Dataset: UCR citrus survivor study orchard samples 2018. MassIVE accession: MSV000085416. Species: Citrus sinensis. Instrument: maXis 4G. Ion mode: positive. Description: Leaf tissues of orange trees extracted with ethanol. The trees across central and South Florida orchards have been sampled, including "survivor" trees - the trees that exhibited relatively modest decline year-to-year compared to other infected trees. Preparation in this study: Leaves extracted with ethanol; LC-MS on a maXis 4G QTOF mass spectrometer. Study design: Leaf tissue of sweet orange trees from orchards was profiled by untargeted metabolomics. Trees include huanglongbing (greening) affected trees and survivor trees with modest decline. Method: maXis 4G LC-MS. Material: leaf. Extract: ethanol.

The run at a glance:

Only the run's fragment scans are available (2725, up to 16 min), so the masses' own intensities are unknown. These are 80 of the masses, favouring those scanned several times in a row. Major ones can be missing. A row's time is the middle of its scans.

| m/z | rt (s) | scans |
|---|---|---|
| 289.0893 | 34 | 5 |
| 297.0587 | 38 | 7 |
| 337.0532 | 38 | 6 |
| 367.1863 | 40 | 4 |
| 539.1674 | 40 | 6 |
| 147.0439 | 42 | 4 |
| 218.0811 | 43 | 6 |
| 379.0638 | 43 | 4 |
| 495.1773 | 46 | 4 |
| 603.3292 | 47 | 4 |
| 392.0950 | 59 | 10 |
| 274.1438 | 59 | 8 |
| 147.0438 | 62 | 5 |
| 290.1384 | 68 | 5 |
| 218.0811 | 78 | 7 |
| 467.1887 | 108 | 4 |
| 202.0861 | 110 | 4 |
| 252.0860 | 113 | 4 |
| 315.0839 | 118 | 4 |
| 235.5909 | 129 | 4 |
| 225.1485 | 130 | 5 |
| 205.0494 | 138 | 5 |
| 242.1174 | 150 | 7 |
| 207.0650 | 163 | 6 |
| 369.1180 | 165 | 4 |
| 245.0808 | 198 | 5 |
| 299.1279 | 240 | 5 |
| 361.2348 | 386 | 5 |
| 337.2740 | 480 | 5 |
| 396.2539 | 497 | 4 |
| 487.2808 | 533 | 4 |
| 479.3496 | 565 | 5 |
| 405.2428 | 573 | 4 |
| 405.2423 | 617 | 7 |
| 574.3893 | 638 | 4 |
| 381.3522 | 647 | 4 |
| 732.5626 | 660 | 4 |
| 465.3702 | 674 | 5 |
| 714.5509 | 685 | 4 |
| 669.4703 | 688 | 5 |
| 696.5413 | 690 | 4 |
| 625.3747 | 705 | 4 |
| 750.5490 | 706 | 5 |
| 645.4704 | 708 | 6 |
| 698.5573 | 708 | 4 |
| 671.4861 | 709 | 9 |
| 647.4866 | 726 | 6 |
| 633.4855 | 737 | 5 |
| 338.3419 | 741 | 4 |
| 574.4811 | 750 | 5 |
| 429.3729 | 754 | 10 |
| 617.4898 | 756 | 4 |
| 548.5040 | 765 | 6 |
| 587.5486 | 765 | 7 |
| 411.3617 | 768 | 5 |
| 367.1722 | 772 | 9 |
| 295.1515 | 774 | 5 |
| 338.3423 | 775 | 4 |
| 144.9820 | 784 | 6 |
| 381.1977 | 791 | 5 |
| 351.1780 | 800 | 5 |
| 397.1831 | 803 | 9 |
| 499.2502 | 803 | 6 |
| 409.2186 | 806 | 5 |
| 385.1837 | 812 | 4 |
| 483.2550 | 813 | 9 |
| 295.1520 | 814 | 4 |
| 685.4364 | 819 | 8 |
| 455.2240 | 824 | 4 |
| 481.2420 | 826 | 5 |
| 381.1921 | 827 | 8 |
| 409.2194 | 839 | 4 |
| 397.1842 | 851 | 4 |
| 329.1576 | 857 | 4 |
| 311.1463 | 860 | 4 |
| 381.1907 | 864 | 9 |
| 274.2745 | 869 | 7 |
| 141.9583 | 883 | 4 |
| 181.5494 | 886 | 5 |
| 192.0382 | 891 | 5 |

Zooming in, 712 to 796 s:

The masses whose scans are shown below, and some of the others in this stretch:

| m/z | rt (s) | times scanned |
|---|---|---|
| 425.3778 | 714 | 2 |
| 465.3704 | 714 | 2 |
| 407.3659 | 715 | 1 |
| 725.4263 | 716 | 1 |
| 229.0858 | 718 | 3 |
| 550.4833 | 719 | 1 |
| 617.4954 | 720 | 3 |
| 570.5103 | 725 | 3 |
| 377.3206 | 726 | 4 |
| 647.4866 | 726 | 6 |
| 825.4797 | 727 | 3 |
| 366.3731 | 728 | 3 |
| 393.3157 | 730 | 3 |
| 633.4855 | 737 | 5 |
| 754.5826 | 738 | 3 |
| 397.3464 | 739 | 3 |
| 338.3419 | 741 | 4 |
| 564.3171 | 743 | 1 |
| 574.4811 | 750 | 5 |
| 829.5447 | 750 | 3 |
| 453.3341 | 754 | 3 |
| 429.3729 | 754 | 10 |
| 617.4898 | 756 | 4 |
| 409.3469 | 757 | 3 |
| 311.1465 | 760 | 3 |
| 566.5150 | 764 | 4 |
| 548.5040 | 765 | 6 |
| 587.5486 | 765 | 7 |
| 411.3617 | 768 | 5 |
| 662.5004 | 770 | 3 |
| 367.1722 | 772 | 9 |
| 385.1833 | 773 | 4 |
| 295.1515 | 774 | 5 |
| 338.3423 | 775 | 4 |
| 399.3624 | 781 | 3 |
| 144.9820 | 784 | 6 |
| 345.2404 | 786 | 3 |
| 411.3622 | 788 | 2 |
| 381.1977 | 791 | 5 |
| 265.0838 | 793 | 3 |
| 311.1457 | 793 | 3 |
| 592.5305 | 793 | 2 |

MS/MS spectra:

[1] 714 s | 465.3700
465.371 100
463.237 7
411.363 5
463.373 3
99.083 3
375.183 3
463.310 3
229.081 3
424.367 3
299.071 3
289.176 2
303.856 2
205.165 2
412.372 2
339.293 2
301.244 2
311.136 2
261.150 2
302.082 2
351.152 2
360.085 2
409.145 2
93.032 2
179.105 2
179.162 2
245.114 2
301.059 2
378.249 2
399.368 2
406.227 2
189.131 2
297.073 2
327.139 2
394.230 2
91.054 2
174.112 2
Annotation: Fragments with one fitting formula: 91.054 C7H7+.

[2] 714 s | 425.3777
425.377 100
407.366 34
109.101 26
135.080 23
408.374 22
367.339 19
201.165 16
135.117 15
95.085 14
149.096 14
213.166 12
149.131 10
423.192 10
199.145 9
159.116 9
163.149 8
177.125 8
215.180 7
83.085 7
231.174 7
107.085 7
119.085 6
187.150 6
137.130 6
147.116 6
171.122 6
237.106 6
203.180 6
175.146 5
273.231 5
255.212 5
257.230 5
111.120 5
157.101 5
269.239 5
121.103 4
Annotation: Composition C30H49O+; not identified further.
Assigned peaks:
  83.085 = C6H11+
  95.085 = C7H11+
  107.085 = C8H11+
  109.101 = C8H13+
  119.085 = C9H11+
  135.080 = C9H11O+
  135.117 = C10H15+
  147.116 = C11H15+
  149.096 = C10H13O+
  149.131 = C11H17+
  157.101 = C12H13+
  159.116 = C12H15+
  163.149 = C12H19+
  201.165 = C15H21+
  203.180 = C15H23+
  215.180 = C16H23+
  231.174 = C16H23O+ (C14H26 lost)
  407.366 = C30H47+ (H2O lost)
  408.374 = C30H48+•
  425.377 = C30H49O+ precursor

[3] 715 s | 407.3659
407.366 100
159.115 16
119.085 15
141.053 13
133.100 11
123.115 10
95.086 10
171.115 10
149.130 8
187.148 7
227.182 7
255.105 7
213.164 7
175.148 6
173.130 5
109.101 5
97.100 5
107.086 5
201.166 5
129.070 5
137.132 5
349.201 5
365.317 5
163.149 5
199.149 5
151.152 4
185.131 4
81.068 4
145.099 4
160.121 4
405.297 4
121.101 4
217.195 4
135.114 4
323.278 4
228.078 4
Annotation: Best ion formula, uncertain: C30H47+. Another ion of the same compound would help confirm this.

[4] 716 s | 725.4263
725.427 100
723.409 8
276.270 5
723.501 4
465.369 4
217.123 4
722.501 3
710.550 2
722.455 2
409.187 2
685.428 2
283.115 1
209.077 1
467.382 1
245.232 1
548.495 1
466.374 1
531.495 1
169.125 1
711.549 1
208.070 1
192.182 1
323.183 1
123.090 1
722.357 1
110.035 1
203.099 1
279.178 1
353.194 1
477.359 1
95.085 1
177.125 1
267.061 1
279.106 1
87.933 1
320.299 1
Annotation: Best ion formula, uncertain: C42H61O10+. A better scan would help confirm this.

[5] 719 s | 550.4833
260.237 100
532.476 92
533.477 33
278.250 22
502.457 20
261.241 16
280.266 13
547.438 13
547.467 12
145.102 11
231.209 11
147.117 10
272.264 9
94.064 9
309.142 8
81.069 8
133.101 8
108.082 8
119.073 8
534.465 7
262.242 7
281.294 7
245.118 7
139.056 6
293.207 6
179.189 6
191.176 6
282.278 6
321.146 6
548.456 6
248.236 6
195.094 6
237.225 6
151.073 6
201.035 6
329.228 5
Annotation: A weak lead: Cer 34:3;O3, C34H63NO4, [M+H]+.

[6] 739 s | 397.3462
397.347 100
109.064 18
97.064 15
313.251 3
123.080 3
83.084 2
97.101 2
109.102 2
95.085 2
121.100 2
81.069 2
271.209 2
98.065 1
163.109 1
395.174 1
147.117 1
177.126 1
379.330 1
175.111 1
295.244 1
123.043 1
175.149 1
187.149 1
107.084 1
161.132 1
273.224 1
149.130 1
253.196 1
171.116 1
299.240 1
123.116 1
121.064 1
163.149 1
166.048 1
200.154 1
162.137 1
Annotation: Ion C28H45O+, likely [M+H]+ of C28H44O; structure open. Class: Steroids and steroid derivatives.
Assigned peaks:
  81.069 = C6H9+
  95.085 = C7H11+
  97.064 = C6H9O+
  97.101 = C7H13+
  109.064 = C7H9O+
  109.102 = C8H13+
  121.064 = C8H9O+
  121.100 = C9H13+
  123.080 = C8H11O+
  147.117 = C11H15+
  161.132 = C12H17+
  163.149 = C12H19+
  171.116 = C13H15+
  175.111 = C12H15O+
  175.149 = C13H19+
  187.149 = C14H19+
  253.196 = C19H25+ (C9H20O lost)
  313.251 = C22H33O+ (C6H12 lost)
  397.347 = C28H45O+ precursor

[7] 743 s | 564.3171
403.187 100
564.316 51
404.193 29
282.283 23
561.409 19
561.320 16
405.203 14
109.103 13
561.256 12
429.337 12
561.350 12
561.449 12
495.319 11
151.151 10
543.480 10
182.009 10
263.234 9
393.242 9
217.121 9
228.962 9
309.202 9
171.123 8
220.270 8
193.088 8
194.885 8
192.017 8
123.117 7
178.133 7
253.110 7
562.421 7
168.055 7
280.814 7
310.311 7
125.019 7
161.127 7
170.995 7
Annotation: Fragments with one fitting formula: 171.123 C7H15N4O+, 168.055 C10H6N3+, 123.117 C9H15+.

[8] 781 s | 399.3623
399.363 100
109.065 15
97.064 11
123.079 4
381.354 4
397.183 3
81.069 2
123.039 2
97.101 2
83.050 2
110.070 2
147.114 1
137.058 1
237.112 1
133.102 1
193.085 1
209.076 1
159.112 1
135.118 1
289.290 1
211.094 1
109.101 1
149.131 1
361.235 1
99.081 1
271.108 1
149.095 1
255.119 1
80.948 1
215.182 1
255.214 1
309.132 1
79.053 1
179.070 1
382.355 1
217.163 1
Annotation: Ion C28H47O+, likely [M+H]+ of C28H46O; structure open. Class: Steroids and steroid derivatives.
Assigned peaks:
  81.069 = C6H9+
  83.050 = C5H7O+
  97.064 = C6H9O+
  97.101 = C7H13+
  99.081 = C6H11O+
  109.065 = C7H9O+
  109.101 = C8H13+
  123.079 = C8H11O+
  133.102 = C10H13+
  289.290 = C21H37+ (C7H10O lost)
  399.363 = C28H47O+ precursor
Ranked candidates for C28H46O [M+H]+:
  campest-4-en-3-one, CC(C)C(C)CCC(C)C1CCC2C3CCC4=CC(=O)CCC4(C)C3CCC12C: 0.48
  CCC(C)CCCC(C)C1CCC2C3CCC4=CC(=O)CCC4(C)C3CCC12C: 0.10
  CCC(CCCC1CCC2C3CCC4=CC(=O)CCC4(C)C3CCC12C)C(C)C: 0.04
  CC(C)CCCC(C)C1CCC2C3C(C)CC4=CC(=O)CCC4(C)C3CCC12C: 0.04
  CC(C)CCCC(C)C1CCC2C3CC(C)C4=CC(=O)CCC4(C)C3CCC12C: 0.04
  none of these: 0.30

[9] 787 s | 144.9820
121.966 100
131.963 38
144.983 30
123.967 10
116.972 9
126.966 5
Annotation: Reads as inorganic or metal-containing ion.

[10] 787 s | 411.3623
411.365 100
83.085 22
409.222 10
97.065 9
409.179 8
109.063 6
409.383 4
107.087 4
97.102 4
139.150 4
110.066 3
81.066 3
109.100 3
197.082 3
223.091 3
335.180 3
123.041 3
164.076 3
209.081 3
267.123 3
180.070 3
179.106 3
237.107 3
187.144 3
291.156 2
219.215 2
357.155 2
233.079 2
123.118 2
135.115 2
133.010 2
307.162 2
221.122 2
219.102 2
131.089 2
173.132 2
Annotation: Fragments with one fitting formula: 173.132 C13H17+, 109.100 C8H13+, 97.065 C6H9O+, 83.085 C6H11+.

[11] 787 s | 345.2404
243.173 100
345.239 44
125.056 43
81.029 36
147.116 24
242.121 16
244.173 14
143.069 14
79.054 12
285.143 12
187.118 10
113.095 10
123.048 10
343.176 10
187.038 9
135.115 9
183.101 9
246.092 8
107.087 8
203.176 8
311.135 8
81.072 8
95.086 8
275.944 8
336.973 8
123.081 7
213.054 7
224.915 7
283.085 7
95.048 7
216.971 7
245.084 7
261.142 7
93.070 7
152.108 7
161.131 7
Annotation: Best ion formula, uncertain: C20H34NaO3+.

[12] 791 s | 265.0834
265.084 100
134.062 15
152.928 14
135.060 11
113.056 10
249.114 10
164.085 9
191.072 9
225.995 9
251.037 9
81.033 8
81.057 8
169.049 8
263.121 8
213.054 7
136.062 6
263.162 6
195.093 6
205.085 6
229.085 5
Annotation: Composition C15H14NaO3+; not identified further. Another ion of the same compound would help confirm this.

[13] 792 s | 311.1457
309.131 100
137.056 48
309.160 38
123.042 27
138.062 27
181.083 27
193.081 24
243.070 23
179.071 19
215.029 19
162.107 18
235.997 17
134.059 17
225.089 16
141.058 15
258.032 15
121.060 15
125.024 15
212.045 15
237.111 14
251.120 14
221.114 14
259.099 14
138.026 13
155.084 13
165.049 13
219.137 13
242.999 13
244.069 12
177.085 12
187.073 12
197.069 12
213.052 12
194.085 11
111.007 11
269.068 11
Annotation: Fragments with one fitting formula: 111.007 C5H3O3+.

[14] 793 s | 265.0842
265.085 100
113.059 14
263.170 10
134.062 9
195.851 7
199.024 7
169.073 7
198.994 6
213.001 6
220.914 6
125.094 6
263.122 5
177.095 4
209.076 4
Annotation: Composition C15H14NaO3+; not identified further. Another ion of the same compound would help confirm this.

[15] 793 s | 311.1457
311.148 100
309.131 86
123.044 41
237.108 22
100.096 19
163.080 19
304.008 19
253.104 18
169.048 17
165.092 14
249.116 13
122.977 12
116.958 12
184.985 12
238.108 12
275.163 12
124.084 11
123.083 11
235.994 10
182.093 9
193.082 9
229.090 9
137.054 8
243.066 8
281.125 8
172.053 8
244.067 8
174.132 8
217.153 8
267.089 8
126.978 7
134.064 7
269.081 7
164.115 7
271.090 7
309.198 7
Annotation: Best ion formula, uncertain: C14H24NaO6+. A better scan would help confirm this.

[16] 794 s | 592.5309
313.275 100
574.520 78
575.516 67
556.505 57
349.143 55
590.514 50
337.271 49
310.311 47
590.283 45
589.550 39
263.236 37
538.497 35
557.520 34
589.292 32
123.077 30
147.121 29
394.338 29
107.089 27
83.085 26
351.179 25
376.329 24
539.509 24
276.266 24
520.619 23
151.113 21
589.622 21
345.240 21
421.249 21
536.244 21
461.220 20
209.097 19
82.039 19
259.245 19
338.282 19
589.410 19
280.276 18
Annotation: Best ion formula, uncertain: C37H70NO4+.

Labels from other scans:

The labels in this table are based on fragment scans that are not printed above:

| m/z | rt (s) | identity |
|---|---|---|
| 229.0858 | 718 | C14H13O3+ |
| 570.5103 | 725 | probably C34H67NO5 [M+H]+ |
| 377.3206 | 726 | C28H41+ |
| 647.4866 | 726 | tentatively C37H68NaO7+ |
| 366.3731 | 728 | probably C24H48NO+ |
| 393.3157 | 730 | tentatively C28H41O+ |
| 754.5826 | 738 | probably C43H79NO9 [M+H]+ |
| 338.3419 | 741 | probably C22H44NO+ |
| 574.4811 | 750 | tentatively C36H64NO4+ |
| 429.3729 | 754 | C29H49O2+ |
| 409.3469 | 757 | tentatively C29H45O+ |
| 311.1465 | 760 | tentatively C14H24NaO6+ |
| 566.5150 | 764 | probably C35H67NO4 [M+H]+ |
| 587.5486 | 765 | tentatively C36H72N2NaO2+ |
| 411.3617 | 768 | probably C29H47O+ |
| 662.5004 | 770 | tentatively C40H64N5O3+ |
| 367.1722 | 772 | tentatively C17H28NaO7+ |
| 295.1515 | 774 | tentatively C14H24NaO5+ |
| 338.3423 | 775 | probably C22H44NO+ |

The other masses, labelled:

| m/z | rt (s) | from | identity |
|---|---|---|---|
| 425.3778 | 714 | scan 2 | C30H49O+ |
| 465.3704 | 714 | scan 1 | unassigned |
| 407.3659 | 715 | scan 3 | tentatively C30H47+ |
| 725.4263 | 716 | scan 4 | tentatively C42H61O10+ |
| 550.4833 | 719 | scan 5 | tentatively Cer 34:3;O3, C34H63NO4 [M+H]+ |
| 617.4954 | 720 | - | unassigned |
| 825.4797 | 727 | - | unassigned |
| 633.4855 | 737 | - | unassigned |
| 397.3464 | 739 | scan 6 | probably C28H44O [M+H]+ |
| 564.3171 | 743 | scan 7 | unassigned |
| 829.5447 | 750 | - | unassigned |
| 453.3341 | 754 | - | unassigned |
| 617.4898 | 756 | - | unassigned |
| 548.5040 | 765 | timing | probably [M+H-H2O]+ of the molecule that gives 566.5150 (C35H67NO4) |
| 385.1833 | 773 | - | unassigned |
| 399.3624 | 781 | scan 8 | probably C28H46O [M+H]+ |
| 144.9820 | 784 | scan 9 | probably an inorganic or metal-containing ion |
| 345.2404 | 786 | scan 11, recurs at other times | tentatively C20H34NaO3+ (perhaps background, or a peak's tail) |
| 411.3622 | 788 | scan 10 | unassigned |
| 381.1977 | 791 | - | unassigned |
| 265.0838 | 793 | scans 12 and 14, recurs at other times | probably C15H14NaO3+ (perhaps background, or a peak's tail) |
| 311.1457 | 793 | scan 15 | tentatively C14H24NaO6+ |
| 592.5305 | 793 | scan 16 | tentatively C37H70NO4+ |

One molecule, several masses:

- At 764 s, 2 masses probably come from one molecule, C35H67NO4: 566.5150 [M+H]+ and 548.5040 [M+H-H2O]+.